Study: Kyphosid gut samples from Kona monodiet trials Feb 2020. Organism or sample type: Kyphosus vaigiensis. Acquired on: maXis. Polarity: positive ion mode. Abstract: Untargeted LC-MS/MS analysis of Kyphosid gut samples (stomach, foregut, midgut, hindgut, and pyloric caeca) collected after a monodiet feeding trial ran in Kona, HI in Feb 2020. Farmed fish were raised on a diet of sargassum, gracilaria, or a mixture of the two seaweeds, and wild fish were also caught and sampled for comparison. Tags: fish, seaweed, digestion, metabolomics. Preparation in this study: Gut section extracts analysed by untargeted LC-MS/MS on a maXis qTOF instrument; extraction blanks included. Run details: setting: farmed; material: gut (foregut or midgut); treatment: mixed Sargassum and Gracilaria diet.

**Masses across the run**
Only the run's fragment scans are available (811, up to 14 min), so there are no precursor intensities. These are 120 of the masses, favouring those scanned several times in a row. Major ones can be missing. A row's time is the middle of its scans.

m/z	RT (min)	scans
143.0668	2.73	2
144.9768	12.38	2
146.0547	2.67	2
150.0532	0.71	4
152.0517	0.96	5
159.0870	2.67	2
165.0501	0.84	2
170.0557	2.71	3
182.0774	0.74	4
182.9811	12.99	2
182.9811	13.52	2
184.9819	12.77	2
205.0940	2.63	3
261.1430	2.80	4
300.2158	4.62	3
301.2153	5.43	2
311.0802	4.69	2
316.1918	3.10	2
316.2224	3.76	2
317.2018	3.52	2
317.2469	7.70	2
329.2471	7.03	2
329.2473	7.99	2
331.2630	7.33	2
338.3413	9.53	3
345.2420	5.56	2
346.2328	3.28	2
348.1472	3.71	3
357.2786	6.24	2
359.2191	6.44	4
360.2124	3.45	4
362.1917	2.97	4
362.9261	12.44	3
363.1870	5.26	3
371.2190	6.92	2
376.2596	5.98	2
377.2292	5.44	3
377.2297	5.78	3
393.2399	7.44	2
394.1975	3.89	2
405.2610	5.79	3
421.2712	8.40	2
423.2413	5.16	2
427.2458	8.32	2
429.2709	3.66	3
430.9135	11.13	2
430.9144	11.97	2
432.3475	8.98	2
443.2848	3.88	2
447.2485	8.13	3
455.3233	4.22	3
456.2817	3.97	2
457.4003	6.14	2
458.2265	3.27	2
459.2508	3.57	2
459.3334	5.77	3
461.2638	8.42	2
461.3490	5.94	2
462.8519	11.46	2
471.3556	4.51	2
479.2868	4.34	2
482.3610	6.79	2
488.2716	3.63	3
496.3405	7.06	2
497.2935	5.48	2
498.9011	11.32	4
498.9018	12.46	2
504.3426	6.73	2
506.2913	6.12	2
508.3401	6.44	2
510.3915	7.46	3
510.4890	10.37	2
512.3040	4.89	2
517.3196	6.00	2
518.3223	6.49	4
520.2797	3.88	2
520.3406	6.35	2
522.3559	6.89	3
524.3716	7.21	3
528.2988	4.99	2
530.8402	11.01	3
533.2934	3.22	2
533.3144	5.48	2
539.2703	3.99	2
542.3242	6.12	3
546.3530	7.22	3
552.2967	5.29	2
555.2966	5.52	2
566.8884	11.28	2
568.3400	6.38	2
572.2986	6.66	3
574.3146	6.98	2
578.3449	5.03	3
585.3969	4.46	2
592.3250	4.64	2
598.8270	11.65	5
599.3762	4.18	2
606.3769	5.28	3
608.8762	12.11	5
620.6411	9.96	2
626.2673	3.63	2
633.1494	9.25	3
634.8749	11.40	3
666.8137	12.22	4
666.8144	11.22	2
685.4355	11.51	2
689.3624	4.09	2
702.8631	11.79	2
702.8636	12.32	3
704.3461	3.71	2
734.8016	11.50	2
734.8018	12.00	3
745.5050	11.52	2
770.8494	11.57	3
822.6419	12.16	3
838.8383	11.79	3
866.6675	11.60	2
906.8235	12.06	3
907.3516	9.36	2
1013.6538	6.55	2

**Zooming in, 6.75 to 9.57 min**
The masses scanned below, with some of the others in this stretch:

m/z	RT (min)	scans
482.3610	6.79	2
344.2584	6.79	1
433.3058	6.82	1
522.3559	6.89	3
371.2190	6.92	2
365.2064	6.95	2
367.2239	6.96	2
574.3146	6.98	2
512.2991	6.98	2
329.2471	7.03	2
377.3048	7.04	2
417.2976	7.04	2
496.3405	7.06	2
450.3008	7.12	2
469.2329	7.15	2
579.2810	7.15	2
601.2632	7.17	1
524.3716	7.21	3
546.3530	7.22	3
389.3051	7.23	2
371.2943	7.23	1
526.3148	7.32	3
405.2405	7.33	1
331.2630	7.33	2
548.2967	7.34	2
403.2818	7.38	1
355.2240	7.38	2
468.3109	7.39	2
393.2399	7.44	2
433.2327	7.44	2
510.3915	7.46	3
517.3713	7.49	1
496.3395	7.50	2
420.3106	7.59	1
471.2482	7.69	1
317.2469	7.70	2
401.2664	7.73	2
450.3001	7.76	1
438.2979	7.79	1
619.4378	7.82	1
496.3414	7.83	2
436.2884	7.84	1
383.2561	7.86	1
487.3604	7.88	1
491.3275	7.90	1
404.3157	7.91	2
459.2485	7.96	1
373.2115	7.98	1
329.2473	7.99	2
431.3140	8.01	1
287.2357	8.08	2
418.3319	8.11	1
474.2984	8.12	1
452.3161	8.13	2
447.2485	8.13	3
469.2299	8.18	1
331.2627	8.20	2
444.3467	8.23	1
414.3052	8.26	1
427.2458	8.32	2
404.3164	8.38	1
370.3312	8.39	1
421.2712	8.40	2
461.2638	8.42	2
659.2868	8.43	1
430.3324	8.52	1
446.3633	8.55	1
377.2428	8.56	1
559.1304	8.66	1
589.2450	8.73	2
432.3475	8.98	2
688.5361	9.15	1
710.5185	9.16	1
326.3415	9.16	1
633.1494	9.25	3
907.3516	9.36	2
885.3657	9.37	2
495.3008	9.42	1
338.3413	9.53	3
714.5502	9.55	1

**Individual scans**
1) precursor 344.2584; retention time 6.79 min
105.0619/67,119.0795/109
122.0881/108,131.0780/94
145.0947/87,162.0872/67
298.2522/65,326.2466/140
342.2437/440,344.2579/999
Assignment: Ion formula probably C22H34NO2+.

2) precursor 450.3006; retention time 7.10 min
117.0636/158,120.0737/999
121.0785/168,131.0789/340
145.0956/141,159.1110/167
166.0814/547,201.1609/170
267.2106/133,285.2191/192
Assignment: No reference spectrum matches. No confident formula.

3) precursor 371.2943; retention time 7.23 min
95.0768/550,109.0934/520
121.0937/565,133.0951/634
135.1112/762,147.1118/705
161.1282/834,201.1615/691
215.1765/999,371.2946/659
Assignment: Ion formula probably C25H39O2+. Some main peaks are unassigned, so the spectrum may be mixed.

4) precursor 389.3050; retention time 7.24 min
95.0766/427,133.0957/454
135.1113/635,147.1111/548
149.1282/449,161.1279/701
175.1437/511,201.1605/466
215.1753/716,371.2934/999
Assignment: The ion is C25H41O3+. Some main peaks are unassigned, so the spectrum may be mixed.

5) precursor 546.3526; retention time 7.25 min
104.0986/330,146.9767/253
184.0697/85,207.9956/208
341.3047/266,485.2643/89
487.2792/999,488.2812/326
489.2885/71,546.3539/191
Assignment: Tentatively the lipid LPC 18:0 (C26H54NO7P, [M+Na]+).
Assigned peaks: 341.3047 = C21H41O3+; 487.2792 = C23H45NaO7P+ (C3H9N lost); 546.3539 = precursor

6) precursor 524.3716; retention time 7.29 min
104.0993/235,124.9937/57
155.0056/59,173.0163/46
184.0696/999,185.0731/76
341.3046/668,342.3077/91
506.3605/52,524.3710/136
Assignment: Appears at about the same time as scan 5, and together they fit one molecule, C26H54NO7P, as [M+Na]+ there and [M+H]+ here. The ion is then C26H55NO7P+.

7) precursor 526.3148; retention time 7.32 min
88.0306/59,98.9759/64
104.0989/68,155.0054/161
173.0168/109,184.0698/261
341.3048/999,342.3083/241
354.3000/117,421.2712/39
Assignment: Tentatively the lipid LPS 18:0 (C24H48NO9P, [M+H]+).
Assigned peaks: 341.3048 = C21H41O3+ (C3H8NO6P lost); 354.3000 = C21H40NO3+ (C3H9O6P lost)

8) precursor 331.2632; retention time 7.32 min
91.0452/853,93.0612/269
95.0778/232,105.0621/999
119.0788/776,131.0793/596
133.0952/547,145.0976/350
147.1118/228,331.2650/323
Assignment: The ion is C22H35O2+. This scan alone may not settle the call. Some main peaks are unassigned, so the spectrum may be mixed.

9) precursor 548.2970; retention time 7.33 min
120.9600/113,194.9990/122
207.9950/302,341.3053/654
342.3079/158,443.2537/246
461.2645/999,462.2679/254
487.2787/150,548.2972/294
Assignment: Comes out with scan 7, and together they fit one molecule, C24H48NO9P, as [M+H]+ there and [M+Na]+ here. Tentatively the lipid LPS 18:0 (C24H48NO9P, [M+Na]+).
Assigned peaks: 341.3053 = C21H41O3+; 487.2787 = C23H45NaO7P+ (CH3NO2 lost); 548.2972 = precursor

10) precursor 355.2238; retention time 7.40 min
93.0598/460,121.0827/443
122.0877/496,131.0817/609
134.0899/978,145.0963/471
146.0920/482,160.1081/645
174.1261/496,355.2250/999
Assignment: Ion formula probably C21H32NaO3+. This scan alone may not settle the call. Some main peaks are unassigned, so the spectrum may be mixed.

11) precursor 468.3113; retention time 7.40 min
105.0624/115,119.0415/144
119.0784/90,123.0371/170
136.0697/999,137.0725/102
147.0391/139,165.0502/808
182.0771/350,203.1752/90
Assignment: Ion formula probably C29H42NO4+. Some main peaks are unassigned, so the spectrum may be mixed.

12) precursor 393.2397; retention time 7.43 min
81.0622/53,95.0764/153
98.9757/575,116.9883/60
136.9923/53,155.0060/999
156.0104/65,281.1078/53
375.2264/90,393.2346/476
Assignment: The ion is C19H38O6P+. This scan alone may not settle the call.

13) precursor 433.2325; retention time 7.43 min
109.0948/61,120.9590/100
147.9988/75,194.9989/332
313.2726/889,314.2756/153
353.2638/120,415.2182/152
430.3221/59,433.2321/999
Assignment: Ion formula probably C19H39NaO7P+. This scan alone may not settle the call.

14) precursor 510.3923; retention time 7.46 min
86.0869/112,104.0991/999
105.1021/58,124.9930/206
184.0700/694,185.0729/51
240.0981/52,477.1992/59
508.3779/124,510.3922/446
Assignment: The ion is C26H57NO6P+. Some main peaks are unassigned, so the spectrum may be mixed.

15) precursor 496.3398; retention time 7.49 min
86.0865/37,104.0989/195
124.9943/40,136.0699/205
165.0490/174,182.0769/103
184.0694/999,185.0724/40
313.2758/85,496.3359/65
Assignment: The ion is C24H51NO7P+.

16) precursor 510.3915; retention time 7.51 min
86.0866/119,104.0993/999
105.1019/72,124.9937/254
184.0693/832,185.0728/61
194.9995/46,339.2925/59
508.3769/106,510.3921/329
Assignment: The ion is C26H57NO6P+. Some main peaks are unassigned, so the spectrum may be mixed.

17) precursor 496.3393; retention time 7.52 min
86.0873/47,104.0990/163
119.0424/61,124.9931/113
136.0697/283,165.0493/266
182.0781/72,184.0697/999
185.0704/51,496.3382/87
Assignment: The ion is C24H51NO7P+.

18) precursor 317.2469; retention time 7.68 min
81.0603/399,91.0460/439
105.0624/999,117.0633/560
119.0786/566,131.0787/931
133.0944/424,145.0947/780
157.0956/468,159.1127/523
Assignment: Ion formula probably C21H33O2+. This scan alone may not settle the call. Some main peaks are unassigned, so the spectrum may be mixed.

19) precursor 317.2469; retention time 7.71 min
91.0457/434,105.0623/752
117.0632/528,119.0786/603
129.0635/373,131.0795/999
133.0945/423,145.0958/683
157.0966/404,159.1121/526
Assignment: Ion formula probably C21H33O2+. This scan alone may not settle the call. Some main peaks are unassigned, so the spectrum may be mixed.

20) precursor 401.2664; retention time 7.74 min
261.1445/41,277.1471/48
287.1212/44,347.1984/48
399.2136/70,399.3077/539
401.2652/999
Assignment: Ion formula probably C23H38NaO4+. This scan alone may not settle the call.

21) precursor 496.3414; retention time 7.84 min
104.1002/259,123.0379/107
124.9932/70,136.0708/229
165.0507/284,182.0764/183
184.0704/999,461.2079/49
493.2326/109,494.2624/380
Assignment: The ion is C24H51NO7P+.

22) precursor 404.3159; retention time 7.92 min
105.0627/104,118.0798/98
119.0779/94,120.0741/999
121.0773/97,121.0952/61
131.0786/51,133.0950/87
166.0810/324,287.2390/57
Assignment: Ion formula probably C25H42NO3+. Some main peaks are unassigned, so the spectrum may be mixed.

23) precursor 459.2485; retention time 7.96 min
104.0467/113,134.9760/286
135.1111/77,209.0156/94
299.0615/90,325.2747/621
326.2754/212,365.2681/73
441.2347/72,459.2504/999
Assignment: Tentatively the lipid LPA 18:1 (C21H41O7P, [M+Na]+).

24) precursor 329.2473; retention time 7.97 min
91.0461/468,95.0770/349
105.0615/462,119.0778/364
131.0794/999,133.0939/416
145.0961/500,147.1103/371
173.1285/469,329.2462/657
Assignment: Ion formula probably C22H33O2+. Some main peaks are unassigned, so the spectrum may be mixed.

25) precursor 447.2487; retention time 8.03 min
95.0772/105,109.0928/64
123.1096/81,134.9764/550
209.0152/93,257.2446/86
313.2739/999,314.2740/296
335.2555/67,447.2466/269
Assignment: [M+Na]+ of C20H41O7P; a weak lead is CCCCCCCCCCCCCCCC(=O)OCC(O)COP(=O)(O)OC or something close to it.
Assigned peaks: 313.2739 = C19H37O3+ (CH4NaO4P lost); 335.2555 = C19H36NaO3+ (CH5O4P lost); 447.2466 = precursor

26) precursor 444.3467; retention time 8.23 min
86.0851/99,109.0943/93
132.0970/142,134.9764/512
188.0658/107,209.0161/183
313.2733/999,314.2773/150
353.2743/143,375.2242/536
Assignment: Ion formula probably C28H46NO3+. Some main peaks are unassigned, so the spectrum may be mixed.

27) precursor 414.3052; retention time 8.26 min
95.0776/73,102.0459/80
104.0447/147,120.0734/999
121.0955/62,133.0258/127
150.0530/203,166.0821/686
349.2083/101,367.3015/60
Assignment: Ion formula probably C23H44NO3S+. This scan alone may not settle the call.

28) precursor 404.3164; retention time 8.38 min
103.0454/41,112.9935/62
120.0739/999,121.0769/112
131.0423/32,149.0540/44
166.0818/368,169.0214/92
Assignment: Ion formula probably C25H42NO3+. Some main peaks are unassigned, so the spectrum may be mixed.

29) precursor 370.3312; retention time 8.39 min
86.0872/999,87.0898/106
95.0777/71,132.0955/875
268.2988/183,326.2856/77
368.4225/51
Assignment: Ion formula probably C22H44NO3+. Some main peaks are unassigned, so the spectrum may be mixed.

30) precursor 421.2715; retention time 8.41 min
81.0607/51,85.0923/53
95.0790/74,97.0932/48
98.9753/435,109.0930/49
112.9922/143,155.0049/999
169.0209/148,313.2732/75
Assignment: Ion formula probably C21H42O6P+. This scan alone may not settle the call.

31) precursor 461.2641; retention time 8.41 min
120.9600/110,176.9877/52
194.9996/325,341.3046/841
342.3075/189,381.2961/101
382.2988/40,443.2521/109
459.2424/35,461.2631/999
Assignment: The ion is C21H43NaO7P+.

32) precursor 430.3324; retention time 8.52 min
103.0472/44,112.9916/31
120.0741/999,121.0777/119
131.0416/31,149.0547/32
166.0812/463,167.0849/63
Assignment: Ion formula probably C27H44NO3+. Some main peaks are unassigned, so the spectrum may be mixed.

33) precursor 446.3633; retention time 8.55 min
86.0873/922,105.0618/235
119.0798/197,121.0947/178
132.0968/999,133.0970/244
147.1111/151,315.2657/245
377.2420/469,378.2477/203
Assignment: The ion is C28H48NO3+. This scan alone may not settle the call. Some main peaks are unassigned, so the spectrum may be mixed.

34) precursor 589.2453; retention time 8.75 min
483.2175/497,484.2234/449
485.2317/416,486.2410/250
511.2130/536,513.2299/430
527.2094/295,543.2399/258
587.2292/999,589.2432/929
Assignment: Ion formula probably C35H33N4O5+.
Assigned peaks: 484.2234 = C29H30N3O4+ (C6H3NO lost); 511.2130 = C33H27N4O2+ (C2H6O3 lost); 513.2299 = C33H29N4O2+ (C2H4O3 lost); 527.2094 = C33H27N4O3+ (C2H6O2 lost); 543.2399 = C34H31N4O3+ (CH2O2 lost); 589.2432 = precursor
Structure candidates for C35H32N4O5 [M+H]+, most likely first: C=Cc1c(C)c2cc3nc(c4c5[nH]c(cc6nc(cc1[nH]2)C(C)=C6CC)c(C)c5C(=O)C4C(=O)OC)C(C=CC(=O)O)=C3C, p=0.47; not listed, p=0.53

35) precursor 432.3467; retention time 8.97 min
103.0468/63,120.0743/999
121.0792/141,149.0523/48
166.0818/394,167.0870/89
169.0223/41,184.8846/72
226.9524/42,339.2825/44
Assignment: Ion formula probably C27H46NO3+. This scan alone may not settle the call. Some main peaks are unassigned, so the spectrum may be mixed.

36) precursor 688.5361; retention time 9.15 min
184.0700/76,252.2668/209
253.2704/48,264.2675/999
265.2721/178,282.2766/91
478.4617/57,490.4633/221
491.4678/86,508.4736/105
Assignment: Tentatively the lipid HexCer 32:1;O3 (C38H73NO9, [M+H]+).
Assigned peaks: 264.2675 = C18H34N+; 478.4617 = C31H60NO2+; 490.4633 = C32H60NO2+ (C6H14O7 lost); 508.4736 = C32H62NO3+ (C6H12O6 lost)

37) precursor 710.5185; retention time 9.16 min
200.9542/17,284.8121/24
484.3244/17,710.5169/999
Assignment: Elutes with scan 36, and together they fit one molecule, C38H73NO9, as [M+H]+ there and [M+Na]+ here. That would make the ion C38H73NNaO9+.

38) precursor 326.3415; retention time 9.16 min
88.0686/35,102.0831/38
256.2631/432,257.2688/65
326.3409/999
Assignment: [M+H]+ of C21H43NO; probably amylamine-C16:0, CCCCCCCCCCCCCCCC(=O)NCCCCC or a near isomer.
Assigned peaks: 256.2631 = C16H34NO+ (C5H10 lost); 326.3409 = precursor
Structure candidates for C21H43NO [M+H]+, most likely first: amylamine-C16:0, CCCCCCCCCCCCCCCC(=O)NCCCCC, p=0.23; N-pentan-3-ylhexadecanamide, CCCCCCCCCCCCCCCC(=O)NC(CC)CC, p=0.04; not listed, p=0.73

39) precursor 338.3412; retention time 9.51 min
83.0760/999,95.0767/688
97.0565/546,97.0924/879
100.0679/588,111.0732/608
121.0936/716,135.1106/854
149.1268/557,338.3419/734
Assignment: Ion formula probably C22H44NO+. This scan alone may not settle the call. Some main peaks are unassigned, so the spectrum may be mixed.

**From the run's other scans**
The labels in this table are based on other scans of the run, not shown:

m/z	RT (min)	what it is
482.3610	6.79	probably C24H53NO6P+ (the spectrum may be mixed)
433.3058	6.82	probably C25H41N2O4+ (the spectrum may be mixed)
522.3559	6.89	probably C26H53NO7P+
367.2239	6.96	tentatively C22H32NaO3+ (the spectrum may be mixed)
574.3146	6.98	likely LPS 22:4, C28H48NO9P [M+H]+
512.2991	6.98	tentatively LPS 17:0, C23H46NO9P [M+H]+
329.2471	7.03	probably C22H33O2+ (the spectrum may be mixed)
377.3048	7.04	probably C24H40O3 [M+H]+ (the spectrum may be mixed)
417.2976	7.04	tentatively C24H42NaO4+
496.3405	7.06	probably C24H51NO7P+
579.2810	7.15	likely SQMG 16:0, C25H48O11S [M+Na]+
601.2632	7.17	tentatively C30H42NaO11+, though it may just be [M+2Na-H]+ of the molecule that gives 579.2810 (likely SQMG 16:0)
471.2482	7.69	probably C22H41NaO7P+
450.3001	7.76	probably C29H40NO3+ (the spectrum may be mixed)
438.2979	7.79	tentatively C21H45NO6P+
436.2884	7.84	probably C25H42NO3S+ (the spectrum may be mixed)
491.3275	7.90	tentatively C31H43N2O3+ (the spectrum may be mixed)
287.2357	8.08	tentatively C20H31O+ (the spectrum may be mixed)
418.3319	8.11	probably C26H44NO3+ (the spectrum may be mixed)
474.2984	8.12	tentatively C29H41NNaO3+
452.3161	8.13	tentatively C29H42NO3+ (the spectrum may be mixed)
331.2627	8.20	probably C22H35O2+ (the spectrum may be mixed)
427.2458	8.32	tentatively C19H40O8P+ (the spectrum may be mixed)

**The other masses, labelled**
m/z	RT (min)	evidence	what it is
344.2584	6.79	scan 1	tentatively C22H34NO2+
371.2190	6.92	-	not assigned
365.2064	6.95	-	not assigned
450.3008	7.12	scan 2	not assigned
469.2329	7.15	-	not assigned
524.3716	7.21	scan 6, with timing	probably [M+H]+ of the molecule that gives 546.3530 (tentatively LPC 18:0)
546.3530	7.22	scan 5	tentatively LPC 18:0, C26H54NO7P [M+Na]+
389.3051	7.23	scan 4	probably C25H41O3+ (the spectrum may be mixed)
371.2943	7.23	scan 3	tentatively C25H39O2+ (the spectrum may be mixed)
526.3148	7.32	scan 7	tentatively LPS 18:0, C24H48NO9P [M+H]+
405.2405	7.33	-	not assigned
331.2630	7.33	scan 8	probably C22H35O2+ (the spectrum may be mixed)
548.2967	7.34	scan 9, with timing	probably [M+Na]+ of the molecule that gives 526.3148 (tentatively LPS 18:0)
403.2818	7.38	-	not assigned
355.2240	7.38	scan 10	tentatively C21H32NaO3+ (the spectrum may be mixed)
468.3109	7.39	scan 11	tentatively C29H42NO4+ (the spectrum may be mixed)
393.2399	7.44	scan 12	probably C19H38O6P+
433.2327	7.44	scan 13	tentatively C19H39NaO7P+
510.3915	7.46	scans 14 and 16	probably C26H57NO6P+ (the spectrum may be mixed)
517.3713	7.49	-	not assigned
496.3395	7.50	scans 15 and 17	probably C24H51NO7P+
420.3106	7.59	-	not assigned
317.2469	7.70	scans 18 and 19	tentatively C21H33O2+ (the spectrum may be mixed)
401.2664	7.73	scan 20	tentatively C23H38NaO4+
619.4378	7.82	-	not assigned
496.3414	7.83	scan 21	probably C24H51NO7P+
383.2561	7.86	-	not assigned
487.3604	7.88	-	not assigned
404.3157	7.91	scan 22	tentatively C25H42NO3+ (the spectrum may be mixed)
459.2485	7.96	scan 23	tentatively LPA 18:1, C21H41O7P [M+Na]+
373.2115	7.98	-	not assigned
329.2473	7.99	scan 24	tentatively C22H33O2+ (the spectrum may be mixed)
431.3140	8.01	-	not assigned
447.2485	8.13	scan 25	tentatively CCCCCCCCCCCCCCCC(=O)OCC(O)COP(=O)(O)OC or an isomer, C20H41O7P [M+Na]+
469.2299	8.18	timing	probably [M+2Na-H]+ of the molecule that gives 447.2485 (tentatively CCCCCCCCCCCCCCCC(=O)OCC(O)COP(=O)(O)OC or an isomer)
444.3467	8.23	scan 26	tentatively C28H46NO3+ (the spectrum may be mixed)
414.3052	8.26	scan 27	tentatively C23H44NO3S+
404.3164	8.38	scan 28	tentatively C25H42NO3+ (the spectrum may be mixed)
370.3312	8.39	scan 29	tentatively C22H44NO3+ (the spectrum may be mixed)
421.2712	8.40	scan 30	tentatively C21H42O6P+
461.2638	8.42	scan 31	probably C21H43NaO7P+
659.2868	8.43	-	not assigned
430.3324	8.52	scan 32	tentatively C27H44NO3+ (the spectrum may be mixed)
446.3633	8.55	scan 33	probably C28H48NO3+ (the spectrum may be mixed)
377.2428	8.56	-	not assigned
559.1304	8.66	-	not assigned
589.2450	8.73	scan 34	tentatively C35H33N4O5+
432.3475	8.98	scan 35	tentatively C27H46NO3+ (the spectrum may be mixed)
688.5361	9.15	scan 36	tentatively HexCer 32:1;O3, C38H73NO9 [M+H]+
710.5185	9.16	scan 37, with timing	probably [M+Na]+ of the molecule that gives 688.5361 (tentatively HexCer 32:1;O3)
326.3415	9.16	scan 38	likely amylamine-C16:0 or an isomer, C21H43NO [M+H]+, usually a lab contaminant
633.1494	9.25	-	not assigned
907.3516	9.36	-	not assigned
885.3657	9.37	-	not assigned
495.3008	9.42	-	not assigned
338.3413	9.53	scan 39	tentatively C22H44NO+ (the spectrum may be mixed)
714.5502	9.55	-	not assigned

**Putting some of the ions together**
- At 7.22 min, 2 masses probably come from one molecule, tentatively LPC 18:0 (C26H54NO7P): 546.3530 [M+Na]+ and 524.3716 [M+H]+.
- At 7.32 min, 2 masses probably come from one molecule, tentatively LPS 18:0 (C24H48NO9P): 526.3148 [M+H]+ and 548.2967 [M+Na]+.
- At 8.13 min, 2 masses probably come from one molecule, tentatively CCCCCCCCCCCCCCCC(=O)OCC(O)COP(=O)(O)OC or an isomer (C20H41O7P): 447.2485 [M+Na]+ and 469.2299 [M+2Na-H]+.
- At 9.15 min, 2 masses probably come from one molecule, tentatively HexCer 32:1;O3 (C38H73NO9): 688.5361 [M+H]+ and 710.5185 [M+Na]+.